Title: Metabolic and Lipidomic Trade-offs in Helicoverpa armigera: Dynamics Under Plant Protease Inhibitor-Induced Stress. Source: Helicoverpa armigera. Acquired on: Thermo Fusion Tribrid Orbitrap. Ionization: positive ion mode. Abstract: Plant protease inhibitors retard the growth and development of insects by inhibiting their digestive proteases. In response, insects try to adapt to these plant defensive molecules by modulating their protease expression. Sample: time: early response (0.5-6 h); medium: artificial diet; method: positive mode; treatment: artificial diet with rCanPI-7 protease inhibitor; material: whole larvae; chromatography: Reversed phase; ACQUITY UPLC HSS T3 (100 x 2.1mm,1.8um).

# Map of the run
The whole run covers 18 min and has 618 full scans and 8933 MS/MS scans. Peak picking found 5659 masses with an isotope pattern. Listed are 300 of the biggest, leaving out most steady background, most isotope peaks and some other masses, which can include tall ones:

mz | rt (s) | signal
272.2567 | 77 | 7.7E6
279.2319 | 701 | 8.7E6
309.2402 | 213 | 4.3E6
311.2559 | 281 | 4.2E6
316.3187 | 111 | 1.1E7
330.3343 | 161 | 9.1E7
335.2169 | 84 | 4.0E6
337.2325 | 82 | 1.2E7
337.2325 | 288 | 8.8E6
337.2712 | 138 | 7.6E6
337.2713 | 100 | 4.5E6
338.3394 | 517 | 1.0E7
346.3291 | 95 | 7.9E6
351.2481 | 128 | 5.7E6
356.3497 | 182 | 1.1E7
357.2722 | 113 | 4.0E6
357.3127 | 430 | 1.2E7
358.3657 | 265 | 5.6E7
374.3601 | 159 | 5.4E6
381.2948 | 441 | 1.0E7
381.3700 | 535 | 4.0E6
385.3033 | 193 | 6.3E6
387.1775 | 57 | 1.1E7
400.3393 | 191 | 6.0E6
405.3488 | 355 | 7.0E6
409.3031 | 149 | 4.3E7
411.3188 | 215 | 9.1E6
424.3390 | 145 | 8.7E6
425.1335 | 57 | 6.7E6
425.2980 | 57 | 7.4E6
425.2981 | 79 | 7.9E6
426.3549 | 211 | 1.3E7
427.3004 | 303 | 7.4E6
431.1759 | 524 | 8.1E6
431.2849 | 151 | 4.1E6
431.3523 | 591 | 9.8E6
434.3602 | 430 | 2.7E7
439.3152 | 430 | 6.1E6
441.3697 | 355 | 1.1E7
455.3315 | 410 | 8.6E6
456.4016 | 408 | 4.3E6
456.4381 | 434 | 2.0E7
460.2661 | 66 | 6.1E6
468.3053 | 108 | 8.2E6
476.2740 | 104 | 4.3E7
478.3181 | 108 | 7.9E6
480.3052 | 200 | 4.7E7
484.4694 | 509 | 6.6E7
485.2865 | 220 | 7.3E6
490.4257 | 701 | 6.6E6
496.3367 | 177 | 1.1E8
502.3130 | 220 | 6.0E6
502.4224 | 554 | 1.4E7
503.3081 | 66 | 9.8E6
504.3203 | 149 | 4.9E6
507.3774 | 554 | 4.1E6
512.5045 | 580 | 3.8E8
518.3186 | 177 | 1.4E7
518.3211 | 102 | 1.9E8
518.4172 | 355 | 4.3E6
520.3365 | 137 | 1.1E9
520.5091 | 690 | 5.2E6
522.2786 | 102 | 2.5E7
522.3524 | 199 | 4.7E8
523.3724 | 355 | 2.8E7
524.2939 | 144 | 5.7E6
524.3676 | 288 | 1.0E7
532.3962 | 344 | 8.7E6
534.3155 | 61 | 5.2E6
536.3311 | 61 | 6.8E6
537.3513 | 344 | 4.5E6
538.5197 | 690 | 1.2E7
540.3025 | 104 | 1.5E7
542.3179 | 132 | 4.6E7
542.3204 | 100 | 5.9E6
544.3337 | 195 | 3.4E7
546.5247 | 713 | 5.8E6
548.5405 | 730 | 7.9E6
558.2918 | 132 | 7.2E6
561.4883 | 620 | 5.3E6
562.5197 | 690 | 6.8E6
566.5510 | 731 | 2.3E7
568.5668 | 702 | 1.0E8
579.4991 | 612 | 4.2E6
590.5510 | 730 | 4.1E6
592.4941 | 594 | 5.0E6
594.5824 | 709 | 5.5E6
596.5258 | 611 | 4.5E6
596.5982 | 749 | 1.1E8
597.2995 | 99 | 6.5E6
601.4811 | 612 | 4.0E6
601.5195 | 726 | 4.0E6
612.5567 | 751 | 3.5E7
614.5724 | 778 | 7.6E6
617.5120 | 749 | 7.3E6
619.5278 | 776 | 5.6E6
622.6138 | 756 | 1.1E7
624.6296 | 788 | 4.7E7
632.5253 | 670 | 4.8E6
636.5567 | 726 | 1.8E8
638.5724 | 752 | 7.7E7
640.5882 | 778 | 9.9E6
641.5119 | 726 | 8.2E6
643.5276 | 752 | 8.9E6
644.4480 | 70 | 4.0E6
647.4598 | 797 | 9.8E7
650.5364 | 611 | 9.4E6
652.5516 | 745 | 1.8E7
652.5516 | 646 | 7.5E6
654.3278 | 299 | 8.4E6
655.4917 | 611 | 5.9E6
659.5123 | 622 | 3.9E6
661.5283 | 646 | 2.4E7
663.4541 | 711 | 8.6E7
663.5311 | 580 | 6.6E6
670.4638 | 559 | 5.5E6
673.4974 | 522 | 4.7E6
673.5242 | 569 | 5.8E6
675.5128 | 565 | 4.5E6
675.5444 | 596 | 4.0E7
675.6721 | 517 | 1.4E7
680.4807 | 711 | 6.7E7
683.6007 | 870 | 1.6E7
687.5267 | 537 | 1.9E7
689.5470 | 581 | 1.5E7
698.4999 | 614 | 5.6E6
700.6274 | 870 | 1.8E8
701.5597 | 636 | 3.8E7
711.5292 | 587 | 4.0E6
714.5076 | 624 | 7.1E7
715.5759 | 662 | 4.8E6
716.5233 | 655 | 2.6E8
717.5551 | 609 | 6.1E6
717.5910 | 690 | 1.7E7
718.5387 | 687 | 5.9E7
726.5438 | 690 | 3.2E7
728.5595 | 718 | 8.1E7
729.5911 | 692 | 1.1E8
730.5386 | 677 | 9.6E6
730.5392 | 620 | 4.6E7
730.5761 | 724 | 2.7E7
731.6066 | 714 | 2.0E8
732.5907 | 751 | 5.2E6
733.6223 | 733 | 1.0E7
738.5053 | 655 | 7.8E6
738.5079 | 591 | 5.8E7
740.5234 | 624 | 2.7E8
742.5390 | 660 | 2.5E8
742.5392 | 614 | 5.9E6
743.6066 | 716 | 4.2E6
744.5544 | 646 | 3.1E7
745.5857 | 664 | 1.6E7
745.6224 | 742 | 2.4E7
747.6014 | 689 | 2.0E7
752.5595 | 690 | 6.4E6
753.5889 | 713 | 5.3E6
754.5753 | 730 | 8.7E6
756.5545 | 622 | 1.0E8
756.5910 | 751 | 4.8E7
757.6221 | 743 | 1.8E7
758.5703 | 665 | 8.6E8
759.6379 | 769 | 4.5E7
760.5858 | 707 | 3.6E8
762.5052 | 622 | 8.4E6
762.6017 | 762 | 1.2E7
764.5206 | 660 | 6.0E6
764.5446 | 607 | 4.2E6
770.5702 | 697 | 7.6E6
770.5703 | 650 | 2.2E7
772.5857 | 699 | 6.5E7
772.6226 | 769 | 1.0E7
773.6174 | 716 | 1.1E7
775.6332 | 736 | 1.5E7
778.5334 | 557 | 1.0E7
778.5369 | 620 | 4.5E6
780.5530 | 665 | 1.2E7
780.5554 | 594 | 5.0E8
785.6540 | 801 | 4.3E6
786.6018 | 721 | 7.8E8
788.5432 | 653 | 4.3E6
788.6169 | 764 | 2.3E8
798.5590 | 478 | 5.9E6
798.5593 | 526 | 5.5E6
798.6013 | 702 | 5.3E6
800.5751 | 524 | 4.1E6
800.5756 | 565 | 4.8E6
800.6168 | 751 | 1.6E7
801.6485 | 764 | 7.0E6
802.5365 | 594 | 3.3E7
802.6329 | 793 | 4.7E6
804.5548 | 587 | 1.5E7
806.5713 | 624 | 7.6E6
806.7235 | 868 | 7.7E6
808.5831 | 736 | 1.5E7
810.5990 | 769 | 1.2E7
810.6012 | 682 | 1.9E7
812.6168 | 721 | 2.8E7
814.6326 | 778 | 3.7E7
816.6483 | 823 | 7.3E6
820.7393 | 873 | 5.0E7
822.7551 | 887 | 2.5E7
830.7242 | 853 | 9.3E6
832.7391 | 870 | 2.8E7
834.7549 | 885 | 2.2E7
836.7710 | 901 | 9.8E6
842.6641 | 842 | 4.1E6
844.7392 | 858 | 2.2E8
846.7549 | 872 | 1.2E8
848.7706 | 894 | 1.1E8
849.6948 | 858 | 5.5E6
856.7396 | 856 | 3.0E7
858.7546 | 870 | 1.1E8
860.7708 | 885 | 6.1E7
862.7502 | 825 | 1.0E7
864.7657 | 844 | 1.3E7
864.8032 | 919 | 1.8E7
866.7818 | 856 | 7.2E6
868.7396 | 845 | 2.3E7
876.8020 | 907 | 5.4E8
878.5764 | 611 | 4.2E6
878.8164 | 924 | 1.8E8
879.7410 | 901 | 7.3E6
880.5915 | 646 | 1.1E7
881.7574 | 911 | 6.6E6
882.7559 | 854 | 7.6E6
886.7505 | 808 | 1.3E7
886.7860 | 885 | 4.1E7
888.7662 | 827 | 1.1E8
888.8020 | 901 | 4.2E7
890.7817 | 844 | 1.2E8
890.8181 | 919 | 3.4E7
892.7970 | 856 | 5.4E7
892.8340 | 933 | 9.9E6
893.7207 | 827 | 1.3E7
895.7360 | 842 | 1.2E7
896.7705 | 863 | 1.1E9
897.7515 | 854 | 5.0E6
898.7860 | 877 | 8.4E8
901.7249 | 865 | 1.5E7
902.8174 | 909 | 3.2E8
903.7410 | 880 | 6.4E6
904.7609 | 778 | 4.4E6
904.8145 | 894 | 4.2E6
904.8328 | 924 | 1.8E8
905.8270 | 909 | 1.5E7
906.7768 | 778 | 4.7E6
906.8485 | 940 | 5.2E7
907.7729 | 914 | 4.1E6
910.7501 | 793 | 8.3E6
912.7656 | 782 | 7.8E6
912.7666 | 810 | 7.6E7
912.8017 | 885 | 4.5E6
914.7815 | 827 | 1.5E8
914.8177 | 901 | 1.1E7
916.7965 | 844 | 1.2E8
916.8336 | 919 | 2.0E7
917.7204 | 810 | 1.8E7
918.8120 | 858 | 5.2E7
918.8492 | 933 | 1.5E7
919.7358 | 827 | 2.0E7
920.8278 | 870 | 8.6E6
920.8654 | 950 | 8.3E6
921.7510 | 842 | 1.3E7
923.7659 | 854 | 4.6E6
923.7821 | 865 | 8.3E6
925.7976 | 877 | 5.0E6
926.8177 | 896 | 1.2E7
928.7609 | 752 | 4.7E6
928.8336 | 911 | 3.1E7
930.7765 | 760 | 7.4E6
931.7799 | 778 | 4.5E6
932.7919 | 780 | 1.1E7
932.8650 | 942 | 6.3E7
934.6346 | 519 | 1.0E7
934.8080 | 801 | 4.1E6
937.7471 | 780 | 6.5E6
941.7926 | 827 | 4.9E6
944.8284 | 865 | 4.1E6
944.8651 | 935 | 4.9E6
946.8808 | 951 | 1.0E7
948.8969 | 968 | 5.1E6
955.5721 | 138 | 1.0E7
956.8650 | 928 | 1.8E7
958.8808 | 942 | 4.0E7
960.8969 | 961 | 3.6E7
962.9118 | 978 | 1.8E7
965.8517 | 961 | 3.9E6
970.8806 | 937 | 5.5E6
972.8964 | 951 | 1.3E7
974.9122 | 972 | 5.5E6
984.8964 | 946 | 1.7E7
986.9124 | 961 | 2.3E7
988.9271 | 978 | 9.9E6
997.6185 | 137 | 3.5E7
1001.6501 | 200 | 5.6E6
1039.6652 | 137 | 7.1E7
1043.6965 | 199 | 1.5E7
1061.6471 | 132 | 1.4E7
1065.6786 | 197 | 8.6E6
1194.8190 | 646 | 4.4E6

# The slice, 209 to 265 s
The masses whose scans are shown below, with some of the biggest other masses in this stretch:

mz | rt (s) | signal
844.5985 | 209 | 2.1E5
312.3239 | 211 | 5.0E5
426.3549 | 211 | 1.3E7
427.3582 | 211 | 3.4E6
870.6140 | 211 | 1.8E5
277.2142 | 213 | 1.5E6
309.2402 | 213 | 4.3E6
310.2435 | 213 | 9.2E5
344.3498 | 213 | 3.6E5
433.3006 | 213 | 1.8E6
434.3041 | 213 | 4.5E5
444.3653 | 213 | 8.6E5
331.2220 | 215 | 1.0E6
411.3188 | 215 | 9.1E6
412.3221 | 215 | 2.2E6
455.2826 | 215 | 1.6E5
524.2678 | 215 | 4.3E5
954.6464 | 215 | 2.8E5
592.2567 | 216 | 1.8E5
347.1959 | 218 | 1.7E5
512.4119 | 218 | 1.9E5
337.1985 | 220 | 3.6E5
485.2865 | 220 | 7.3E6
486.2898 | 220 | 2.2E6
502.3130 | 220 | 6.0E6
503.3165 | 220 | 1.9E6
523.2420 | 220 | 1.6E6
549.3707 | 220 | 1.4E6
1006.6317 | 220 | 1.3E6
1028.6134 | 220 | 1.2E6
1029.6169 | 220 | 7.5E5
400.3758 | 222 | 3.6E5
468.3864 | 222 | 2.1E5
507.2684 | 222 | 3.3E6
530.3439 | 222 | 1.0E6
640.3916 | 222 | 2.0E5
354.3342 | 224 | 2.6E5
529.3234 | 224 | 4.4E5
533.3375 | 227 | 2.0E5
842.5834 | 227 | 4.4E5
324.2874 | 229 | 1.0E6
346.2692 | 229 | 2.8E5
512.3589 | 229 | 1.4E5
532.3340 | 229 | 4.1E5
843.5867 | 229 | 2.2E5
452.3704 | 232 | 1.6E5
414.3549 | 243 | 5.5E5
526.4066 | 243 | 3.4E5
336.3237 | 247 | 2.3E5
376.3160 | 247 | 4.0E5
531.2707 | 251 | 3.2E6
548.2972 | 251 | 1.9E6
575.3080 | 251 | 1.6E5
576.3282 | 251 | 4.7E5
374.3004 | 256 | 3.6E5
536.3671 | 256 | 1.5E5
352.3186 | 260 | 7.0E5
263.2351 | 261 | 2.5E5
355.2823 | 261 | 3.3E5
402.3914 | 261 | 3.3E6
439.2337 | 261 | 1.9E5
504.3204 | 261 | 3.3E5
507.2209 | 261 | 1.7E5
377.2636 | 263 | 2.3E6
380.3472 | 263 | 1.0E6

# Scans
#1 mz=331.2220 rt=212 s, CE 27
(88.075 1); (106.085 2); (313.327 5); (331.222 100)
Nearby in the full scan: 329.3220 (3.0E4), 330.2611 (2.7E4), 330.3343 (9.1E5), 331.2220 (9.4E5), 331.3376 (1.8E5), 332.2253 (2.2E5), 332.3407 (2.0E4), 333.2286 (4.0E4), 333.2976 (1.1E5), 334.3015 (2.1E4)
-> Best ion formula, uncertain: C19H32NaO3+. This ion alone may not settle the call.

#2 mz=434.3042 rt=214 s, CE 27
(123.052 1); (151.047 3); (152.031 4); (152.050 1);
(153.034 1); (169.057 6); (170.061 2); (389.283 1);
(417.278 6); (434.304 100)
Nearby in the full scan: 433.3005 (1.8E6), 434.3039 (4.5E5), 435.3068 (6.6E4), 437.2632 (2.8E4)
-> A weak lead: FA 18:1 amide of glutamine, C23H42N2O4, [M+Na]+. The selected precursor is its M+1 isotope peak. (p = 0.67)

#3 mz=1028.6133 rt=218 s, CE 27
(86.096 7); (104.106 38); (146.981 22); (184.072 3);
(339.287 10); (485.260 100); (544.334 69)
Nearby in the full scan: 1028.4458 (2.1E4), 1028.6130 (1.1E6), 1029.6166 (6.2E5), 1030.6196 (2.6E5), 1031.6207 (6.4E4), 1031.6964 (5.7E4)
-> Low-mass fragments fit 104.106 C5H14NO+, 86.096 C5H12N+. No formula scored well. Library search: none.

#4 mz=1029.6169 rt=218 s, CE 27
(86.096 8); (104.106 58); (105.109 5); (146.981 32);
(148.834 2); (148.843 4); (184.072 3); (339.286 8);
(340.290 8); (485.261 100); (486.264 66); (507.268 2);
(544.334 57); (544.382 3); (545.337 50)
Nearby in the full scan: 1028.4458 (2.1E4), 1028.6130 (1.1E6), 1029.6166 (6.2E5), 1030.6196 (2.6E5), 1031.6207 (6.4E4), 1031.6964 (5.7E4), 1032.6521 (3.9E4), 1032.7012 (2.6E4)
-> Low-mass fragments fit 104.106 C5H14NO+, 86.096 C5H12N+. No formula scored well. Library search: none.

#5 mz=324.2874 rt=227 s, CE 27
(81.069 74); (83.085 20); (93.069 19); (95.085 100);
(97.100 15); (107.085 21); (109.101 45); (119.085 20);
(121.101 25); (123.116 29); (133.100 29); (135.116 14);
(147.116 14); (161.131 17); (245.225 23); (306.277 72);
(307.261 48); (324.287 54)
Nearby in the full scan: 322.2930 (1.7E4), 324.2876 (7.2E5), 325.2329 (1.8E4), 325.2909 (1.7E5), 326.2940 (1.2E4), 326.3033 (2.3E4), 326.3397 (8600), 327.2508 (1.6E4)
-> C20H38NO2+; most likely C20H37NO2 as [M+H]+. No structure assigned. (p = 0.97).
Fragment ions:
  81.069 = C6H9+
  83.085 = C6H11+
  93.069 = C7H9+
  95.085 = C7H11+
  97.100 = C7H13+
  107.085 = C8H11+
  109.101 = C8H13+
  119.085 = C9H11+
  121.101 = C9H13+
  123.116 = C9H15+
  133.100 = C10H13+
  135.116 = C10H15+ loss of C10H23NO2
  147.116 = C11H15+
  161.131 = C12H17+
  245.225 = C18H29+
  306.277 = C20H36NO+ loss of H2O
  307.261 = C20H35O2+ loss of NH3
  324.287 = precursor

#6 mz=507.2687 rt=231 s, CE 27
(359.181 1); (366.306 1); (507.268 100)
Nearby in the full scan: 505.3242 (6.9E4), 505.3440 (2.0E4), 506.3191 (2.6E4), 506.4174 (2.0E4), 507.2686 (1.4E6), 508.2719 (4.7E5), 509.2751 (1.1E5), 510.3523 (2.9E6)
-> Ion formula C29H40NaO6+; adduct and structure open. This ion alone may not settle the call.

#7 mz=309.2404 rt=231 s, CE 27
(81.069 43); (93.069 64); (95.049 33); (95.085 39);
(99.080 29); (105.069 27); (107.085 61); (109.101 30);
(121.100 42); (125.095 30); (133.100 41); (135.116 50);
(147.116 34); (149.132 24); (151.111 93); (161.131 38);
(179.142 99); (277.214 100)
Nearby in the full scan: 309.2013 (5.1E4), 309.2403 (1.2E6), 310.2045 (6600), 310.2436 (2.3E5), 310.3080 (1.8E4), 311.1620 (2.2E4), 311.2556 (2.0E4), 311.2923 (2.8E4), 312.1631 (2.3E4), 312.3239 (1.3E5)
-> This mass peaks at the same time as that of scan 1, and the two masses fit one molecule, C19H32O3, as [M+Na]+ there and [M+H]+ here. Probably FA 18:3;O methyl ester, C19H32O3, as [M+H]+. (p = 0.74).
Fragment ions:
  81.069 = C6H9+
  93.069 = C7H9+
  95.049 = C6H7O+
  95.085 = C7H11+
  99.080 = C6H11O+
  105.069 = C8H9+
  107.085 = C8H11+
  109.101 = C8H13+
  121.100 = C9H13+ loss of C10H20O3
  125.095 = C8H13O+ loss of C11H20O2
  133.100 = C10H13+ loss of C9H20O3
  135.116 = C10H15+ loss of C9H18O3
  147.116 = C11H15+ loss of C8H18O3
  149.132 = C11H17+ loss of C8H16O3
  151.111 = C10H15O+ loss of C9H18O2
  161.131 = C12H17+ loss of C7H16O3
  179.142 = C12H19O+ loss of C7H14O2
  277.214 = C18H29O2+ loss of CH4O

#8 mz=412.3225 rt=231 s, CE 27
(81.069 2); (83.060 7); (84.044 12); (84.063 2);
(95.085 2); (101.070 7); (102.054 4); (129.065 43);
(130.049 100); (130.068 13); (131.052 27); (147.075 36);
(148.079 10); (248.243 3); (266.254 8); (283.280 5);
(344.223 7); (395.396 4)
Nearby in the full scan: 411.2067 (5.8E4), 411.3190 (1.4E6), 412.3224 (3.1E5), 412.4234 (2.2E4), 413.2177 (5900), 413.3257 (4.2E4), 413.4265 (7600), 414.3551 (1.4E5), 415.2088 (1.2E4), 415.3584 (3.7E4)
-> C23H43N2O4+; most likely C23H42N2O4 as [M+H]+. No structure assigned. The selected precursor is its M+1 isotope peak. (p = 0.71)

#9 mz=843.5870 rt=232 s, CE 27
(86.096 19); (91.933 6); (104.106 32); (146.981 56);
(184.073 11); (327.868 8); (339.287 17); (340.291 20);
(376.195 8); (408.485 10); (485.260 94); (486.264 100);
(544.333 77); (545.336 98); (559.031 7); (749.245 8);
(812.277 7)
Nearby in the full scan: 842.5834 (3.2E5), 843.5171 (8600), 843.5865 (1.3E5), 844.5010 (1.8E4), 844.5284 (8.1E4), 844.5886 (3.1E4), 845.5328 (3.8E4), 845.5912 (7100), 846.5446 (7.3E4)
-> Low-mass fragments fit 104.106 C5H14NO+, 86.096 C5H12N+. No formula scored well. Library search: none.

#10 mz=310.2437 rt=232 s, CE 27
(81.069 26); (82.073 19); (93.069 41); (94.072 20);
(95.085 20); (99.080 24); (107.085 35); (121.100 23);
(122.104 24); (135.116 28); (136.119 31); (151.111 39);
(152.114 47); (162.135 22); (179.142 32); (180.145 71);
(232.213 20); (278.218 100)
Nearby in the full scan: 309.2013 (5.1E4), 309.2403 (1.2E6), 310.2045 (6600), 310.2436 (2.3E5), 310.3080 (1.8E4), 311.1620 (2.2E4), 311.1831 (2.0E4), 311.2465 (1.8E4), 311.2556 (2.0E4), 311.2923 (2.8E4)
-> Best ion formula, uncertain: C19H33O3+. The selected precursor is its M+1 isotope peak.

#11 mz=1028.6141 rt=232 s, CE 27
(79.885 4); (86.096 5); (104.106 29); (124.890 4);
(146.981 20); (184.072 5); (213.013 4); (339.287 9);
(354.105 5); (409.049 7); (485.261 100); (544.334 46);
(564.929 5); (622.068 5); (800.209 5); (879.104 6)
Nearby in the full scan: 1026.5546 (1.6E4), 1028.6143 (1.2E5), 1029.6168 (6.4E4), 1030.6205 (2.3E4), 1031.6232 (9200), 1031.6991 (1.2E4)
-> Low-mass fragments fit 104.106 C5H14NO+, 86.096 C5H12N+. No formula scored well. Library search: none.

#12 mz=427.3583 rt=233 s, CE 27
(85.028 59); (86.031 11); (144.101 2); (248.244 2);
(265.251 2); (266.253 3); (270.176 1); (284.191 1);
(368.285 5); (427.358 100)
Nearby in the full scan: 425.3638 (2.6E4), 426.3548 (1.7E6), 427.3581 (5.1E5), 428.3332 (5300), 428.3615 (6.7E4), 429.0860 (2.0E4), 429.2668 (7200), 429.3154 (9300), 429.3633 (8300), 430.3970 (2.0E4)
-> Best ion formula, uncertain: C25H48NO4+. (p = 0.88) Class: Fatty Acyls. The selected precursor is its M+1 isotope peak.

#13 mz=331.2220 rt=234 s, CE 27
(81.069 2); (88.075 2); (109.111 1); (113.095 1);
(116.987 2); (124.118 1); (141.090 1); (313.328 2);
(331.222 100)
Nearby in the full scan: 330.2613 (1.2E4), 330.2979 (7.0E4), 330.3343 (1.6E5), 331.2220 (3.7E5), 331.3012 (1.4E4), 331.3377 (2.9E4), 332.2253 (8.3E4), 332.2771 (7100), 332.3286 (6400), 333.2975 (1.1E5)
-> Appears at about the same time as scan 7, and the two masses fit one molecule, C19H32O3, as [M+H]+ there and [M+Na]+ here. That would make the ion C19H32NaO3+.

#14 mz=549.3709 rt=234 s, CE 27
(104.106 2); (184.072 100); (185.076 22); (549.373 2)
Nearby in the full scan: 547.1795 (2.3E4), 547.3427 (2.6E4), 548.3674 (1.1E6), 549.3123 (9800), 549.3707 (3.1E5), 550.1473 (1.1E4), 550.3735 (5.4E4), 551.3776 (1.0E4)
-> A weak lead: LPC 20:2, C28H54NO7P, [M+H]+. The selected precursor is its M+1 isotope peak. (p = 0.50)

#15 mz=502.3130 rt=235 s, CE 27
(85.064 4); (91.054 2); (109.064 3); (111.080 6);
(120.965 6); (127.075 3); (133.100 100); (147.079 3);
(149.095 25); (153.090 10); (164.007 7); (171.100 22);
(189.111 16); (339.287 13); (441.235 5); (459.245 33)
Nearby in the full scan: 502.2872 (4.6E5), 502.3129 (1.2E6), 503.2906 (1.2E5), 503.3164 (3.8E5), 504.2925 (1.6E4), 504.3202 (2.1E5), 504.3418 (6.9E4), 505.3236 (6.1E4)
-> Comes out with scan 6, and together they fit one molecule, C29H40O6, as [M+Na]+ there and [M+NH4]+ here. [M+NH4]+ of C29H40O6, probably CCCc1ccc(C2OC(C(O)CO)C3OC(c4ccc(CCC)cc4)OC(CCC)C3O2)cc1. (p = 0.90). Class: Benzene and substituted derivatives.
Fragment ions:
  111.080 = C7H11O+
  133.100 = C10H13+
  149.095 = C10H13O+
  153.090 = C9H13O2+
  171.100 = C9H15O3+
  189.111 = C9H17O4+
  339.287 = C21H39O3+ loss of C8H5NO3
Possible structures for C29H40O6 [M+NH4]+ (probability):
  CCCc1ccc(C2OC(C(O)CO)C3OC(c4ccc(CCC)cc4)OC(CCC)C3O2)cc1: 0.90
  something else: 0.10

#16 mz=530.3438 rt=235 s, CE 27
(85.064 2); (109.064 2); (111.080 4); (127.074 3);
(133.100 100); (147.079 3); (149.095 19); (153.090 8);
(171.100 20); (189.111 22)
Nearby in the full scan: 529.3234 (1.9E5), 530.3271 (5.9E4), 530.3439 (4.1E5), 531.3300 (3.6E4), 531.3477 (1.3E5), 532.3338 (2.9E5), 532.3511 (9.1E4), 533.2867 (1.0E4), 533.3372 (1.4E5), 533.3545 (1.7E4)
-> C31H48NO6+; most likely C31H44O6 as [M+NH4]+. No structure assigned. (p = 0.89). Class: Benzene and substituted derivatives.
Fragment ions:
  133.100 = C10H13+
  149.095 = C10H13O+
  153.090 = C9H13O2+
  171.100 = C9H15O3+
  189.111 = C9H17O4+

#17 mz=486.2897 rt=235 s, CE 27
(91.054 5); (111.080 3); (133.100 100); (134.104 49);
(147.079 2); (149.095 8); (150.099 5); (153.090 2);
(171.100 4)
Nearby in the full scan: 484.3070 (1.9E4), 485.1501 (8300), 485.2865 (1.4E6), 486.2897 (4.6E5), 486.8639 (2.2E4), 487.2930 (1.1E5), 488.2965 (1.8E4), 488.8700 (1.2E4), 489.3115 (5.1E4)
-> [M+H]+ of C29H40O6; best candidate, uncertain: CCCc1ccc(C2OC(C(O)CO)C3OC(c4ccc(CCC)cc4)OC(CCC)C3O2)cc1. The selected precursor is its M+1 isotope peak. (p = 0.60)

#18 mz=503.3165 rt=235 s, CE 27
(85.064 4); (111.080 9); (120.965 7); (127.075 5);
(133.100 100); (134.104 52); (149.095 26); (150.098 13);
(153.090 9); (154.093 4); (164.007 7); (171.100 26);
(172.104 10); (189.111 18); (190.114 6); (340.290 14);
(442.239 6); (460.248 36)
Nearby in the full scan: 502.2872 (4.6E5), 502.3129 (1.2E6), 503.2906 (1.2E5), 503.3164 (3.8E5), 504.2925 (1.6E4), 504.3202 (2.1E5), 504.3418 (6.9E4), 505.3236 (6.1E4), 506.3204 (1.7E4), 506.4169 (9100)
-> [M+NH4]+ of C29H40O6, probably CCCc1ccc(C2OC(C(O)CO)C3OC(c4ccc(CCC)cc4)OC(CCC)C3O2)cc1. The selected precursor is its M+1 isotope peak. (p = 0.73)

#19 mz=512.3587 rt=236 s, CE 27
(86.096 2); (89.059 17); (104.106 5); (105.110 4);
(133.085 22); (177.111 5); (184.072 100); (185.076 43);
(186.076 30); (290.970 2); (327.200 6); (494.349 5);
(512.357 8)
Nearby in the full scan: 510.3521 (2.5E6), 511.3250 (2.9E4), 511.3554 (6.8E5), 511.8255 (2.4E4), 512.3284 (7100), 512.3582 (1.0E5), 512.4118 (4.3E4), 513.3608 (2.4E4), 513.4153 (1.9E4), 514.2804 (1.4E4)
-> Low-mass fragments fit 104.106 C5H14NO+, 89.059 C4H9O2+. No formula scored well. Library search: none.

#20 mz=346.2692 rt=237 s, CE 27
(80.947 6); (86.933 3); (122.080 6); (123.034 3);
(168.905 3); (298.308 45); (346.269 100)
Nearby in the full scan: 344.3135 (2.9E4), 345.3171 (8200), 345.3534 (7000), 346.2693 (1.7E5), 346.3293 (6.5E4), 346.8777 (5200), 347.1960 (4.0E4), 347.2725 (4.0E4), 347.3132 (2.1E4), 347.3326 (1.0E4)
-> Comes out with scan 5, and the two masses fit one molecule, C20H37NO2, as [M+H]+ there and [M+Na]+ here. So this ion is probably C20H37NNaO2+.

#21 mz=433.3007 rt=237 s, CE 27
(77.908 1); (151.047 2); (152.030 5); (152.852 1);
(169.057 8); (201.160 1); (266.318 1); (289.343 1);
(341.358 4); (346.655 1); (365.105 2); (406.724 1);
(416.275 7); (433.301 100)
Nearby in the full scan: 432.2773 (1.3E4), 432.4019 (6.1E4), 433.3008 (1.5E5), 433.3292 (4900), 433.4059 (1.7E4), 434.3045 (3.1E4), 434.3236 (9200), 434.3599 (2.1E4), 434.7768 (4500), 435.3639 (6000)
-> A weak lead: FA 18:1 amide of glutamine, C23H42N2O4, [M+Na]+. (p = 0.70).
Fragment ions:
  151.047 = C5H8N2NaO2+
  152.030 = C5H7NNaO3+
  169.057 = C5H10N2NaO3+
  416.275 = C23H39NNaO4+ loss of NH3
  433.301 = precursor

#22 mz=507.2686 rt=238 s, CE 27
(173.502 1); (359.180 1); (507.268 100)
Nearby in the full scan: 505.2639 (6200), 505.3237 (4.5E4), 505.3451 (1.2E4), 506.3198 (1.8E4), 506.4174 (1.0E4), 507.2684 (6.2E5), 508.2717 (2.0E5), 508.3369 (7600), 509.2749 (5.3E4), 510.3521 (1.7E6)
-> Appears at about the same time as scan 15, and the two masses fit one molecule, C29H40O6, as [M+NH4]+ there and [M+Na]+ here. So this ion is probably C29H40NaO6+.

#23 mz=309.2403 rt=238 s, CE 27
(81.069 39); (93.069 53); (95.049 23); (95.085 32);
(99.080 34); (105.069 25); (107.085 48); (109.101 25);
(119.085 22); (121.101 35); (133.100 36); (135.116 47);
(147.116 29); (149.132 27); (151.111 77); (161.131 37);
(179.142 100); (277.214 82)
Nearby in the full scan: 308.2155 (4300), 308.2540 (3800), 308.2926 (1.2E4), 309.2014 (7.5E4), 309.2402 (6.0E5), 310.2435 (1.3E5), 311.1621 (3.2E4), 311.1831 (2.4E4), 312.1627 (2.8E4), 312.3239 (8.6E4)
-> This mass peaks at the same time as that of scan 1, and the two masses fit one molecule, C19H32O3, as [M+Na]+ there and [M+H]+ here. Probably FA 18:3;O methyl ester, C19H32O3, as [M+H]+. (p = 0.74).
Fragment ions:
  81.069 = C6H9+
  93.069 = C7H9+
  95.049 = C6H7O+
  95.085 = C7H11+
  99.080 = C6H11O+
  105.069 = C8H9+
  107.085 = C8H11+
  109.101 = C8H13+
  119.085 = C9H11+ loss of C10H22O3
  121.101 = C9H13+ loss of C10H20O3
  133.100 = C10H13+ loss of C9H20O3
  135.116 = C10H15+ loss of C9H18O3
  147.116 = C11H15+ loss of C8H18O3
  149.132 = C11H17+ loss of C8H16O3
  151.111 = C10H15O+ loss of C9H18O2
  161.131 = C12H17+ loss of C7H16O3
  179.142 = C12H19O+ loss of C7H14O2
  277.214 = C18H29O2+ loss of CH4O

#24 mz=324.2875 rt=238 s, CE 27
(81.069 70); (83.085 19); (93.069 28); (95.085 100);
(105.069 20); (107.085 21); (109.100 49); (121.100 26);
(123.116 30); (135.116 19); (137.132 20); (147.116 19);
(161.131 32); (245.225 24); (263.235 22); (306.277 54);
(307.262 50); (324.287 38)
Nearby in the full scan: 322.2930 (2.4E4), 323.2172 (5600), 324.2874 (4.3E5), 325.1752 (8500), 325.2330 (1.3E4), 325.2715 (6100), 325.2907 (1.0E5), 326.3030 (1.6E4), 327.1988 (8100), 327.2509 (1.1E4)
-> Probably NAE 18:2, C20H37NO2, as [M+H]+. (p = 0.80).
Fragment ions:
  81.069 = C6H9+
  83.085 = C6H11+
  93.069 = C7H9+
  95.085 = C7H11+
  105.069 = C8H9+
  107.085 = C8H11+
  109.100 = C8H13+
  121.100 = C9H13+
  123.116 = C9H15+
  135.116 = C10H15+ loss of C10H23NO2
  137.132 = C10H17+ loss of C10H21NO2
  147.116 = C11H15+
  161.131 = C12H17+
  245.225 = C18H29+
  263.235 = C18H31O+ loss of C2H7NO
  306.277 = C20H36NO+ loss of H2O
  307.262 = C20H35O2+ loss of NH3
  324.287 = precursor

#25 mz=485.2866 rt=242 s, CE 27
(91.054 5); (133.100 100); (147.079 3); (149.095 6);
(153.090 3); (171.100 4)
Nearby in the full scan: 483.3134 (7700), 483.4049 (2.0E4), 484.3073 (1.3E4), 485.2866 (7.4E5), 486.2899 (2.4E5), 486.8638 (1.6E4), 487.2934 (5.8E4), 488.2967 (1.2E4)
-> Elutes with scan 15, and together they fit one molecule, C29H40O6, as [M+NH4]+ there and [M+H]+ here. [M+H]+ of C29H40O6; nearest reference CCCc1ccc(C2OC(C(O)CO)C3OC(c4ccc(CCC)cc4)OC(CCC)C3O2)cc1, or a close isomer.
Fragment ions:
  91.054 = C7H7+
  133.100 = C10H13+
  147.079 = C10H11O+
  149.095 = C10H13O+
  153.090 = C9H13O2+

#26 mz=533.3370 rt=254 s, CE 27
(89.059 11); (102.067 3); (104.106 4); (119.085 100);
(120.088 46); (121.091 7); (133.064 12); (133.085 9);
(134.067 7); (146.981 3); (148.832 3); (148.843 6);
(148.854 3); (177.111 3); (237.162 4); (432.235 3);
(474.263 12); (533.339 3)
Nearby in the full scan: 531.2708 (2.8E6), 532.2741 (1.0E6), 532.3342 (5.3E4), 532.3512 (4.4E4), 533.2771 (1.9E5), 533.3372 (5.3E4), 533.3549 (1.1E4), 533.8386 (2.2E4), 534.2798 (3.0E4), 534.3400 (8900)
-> Low-mass fragments fit 119.085 C9H11+, 89.059 C4H9O2+. No formula scored well. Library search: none. The spectrum may be mixed.

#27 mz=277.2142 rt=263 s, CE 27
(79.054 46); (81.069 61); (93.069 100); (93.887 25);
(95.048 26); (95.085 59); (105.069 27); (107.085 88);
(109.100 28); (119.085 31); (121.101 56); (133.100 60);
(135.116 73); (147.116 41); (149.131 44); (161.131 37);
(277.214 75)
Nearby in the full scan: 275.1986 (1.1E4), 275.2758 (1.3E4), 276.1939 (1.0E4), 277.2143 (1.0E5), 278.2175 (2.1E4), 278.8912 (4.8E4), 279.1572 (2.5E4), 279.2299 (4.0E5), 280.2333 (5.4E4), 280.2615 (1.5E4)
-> This mass peaks at the same time as that of scan 7, which has this ion among its fragments, so it may be a piece formed before the scan. Going by this scan only: Ion formula C18H29O2+; adduct and structure open. (p = 1.00).
Fragment ions:
  79.054 = C6H7+ loss of C12H22O2
  81.069 = C6H9+ loss of C12H20O2
  93.069 = C7H9+ loss of C11H20O2
  95.048 = C6H7O+ loss of C12H22O
  95.085 = C7H11+ loss of C11H18O2
  105.069 = C8H9+ loss of C10H20O2
  107.085 = C8H11+ loss of C10H18O2
  109.100 = C8H13+ loss of C10H16O2
  119.085 = C9H11+ loss of C9H18O2
  121.101 = C9H13+ loss of C9H16O2
  133.100 = C10H13+ loss of C8H16O2
  135.116 = C10H15+ loss of C8H14O2
  147.116 = C11H15+ loss of C7H14O2
  149.131 = C11H17+ loss of C7H12O2
  161.131 = C12H17+ loss of C6H12O2
  277.214 = precursor

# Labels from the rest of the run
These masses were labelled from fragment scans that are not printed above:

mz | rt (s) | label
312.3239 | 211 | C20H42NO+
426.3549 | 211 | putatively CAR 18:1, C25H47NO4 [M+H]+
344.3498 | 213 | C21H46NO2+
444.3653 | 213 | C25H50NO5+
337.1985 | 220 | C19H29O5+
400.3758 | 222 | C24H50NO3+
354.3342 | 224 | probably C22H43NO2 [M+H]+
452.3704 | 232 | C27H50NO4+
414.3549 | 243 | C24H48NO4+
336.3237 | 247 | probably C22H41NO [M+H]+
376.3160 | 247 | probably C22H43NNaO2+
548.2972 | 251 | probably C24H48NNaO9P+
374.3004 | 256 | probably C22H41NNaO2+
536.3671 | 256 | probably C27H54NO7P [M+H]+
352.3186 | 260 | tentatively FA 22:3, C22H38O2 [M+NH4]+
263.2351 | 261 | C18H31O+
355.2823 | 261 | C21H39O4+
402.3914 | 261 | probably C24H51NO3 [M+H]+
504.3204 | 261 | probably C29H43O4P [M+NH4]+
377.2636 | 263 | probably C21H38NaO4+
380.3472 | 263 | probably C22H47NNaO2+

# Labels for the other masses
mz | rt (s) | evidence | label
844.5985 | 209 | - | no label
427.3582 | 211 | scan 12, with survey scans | probably an isotope peak of 426.3549
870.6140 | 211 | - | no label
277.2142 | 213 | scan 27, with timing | C18H29O2+, probably an in-source fragment of the molecule that gives 309.2402 (likely FA 18:3;O methyl ester)
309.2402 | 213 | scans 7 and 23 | likely FA 18:3;O methyl ester, C19H32O3 [M+H]+
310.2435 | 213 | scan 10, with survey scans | probably an isotope peak of 309.2402
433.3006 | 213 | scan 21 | tentatively FA 18:1 amide of glutamine, C23H42N2O4 [M+Na]+
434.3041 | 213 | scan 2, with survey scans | probably an isotope peak of 433.3006
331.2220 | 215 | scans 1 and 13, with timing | probably [M+Na]+ of the molecule that gives 309.2402 (likely FA 18:3;O methyl ester)
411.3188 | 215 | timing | probably [M+H]+ of the molecule that gives 433.3006 (tentatively FA 18:1 amide of glutamine)
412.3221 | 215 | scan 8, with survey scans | probably an isotope peak of 411.3188
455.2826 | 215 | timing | probably [M+2Na-H]+ of the molecule that gives 433.3006 (tentatively FA 18:1 amide of glutamine)
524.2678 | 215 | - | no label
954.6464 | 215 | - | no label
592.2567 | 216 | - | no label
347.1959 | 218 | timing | probably [M+K]+ of the molecule that gives 309.2402 (likely FA 18:3;O methyl ester)
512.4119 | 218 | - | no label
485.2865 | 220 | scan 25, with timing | probably [M+H]+ of the molecule that gives 502.3130 (C29H40O6)
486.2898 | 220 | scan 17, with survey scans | probably an isotope peak of 485.2865
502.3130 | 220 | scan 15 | likely CCCc1ccc(C2OC(C(O)CO)C3OC(c4ccc(CCC)cc4)OC(CCC)C3O2)cc1, C29H40O6 [M+NH4]+
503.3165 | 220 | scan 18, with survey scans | probably an isotope peak of 502.3130
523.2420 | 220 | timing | probably [M+K]+ of the molecule that gives 502.3130 (C29H40O6)
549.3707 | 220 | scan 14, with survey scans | probably an isotope peak of 548.3674
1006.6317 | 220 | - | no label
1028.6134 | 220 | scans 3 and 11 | no label
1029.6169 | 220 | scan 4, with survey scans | probably an isotope peak of 1028.6134
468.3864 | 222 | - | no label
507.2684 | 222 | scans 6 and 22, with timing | probably [M+Na]+ of the molecule that gives 502.3130 (C29H40O6)
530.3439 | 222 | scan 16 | probably C31H44O6 [M+NH4]+
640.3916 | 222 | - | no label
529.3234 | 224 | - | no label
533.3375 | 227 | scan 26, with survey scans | probably an isotope peak of 532.3340
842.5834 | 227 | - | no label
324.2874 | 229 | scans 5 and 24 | likely NAE 18:2, C20H37NO2 [M+H]+
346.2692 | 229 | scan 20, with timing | probably [M+Na]+ of the molecule that gives 324.2874 (likely NAE 18:2)
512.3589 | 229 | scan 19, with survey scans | probably an isotope peak of 510.3522
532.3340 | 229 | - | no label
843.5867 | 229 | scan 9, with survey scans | probably an isotope peak of 842.5834
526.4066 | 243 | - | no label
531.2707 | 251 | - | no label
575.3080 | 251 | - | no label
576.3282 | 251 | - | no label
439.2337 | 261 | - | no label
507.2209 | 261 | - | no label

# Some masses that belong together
- At 213 s, 4 masses probably come from one molecule, likely FA 18:3;O methyl ester (C19H32O3): 309.2402 [M+H]+, 331.2220 [M+Na]+, 347.1959 [M+K]+ and 277.2142 fragment.
- At 213 s, 3 masses probably come from one molecule, tentatively FA 18:1 amide of glutamine (C23H42N2O4): 433.3006 [M+Na]+, 411.3188 [M+H]+ and 455.2826 [M+2Na-H]+.
- At 220 s, 4 masses probably come from one molecule, likely CCCc1ccc(C2OC(C(O)CO)C3OC(c4ccc(CCC)cc4)OC(CCC)C3O2)cc1 (C29H40O6): 502.3130 [M+NH4]+, 485.2865 [M+H]+, 507.2684 [M+Na]+ and 523.2420 [M+K]+.
- At 229 s, 2 masses probably come from one molecule, likely NAE 18:2 (C20H37NO2): 324.2874 [M+H]+ and 346.2692 [M+Na]+.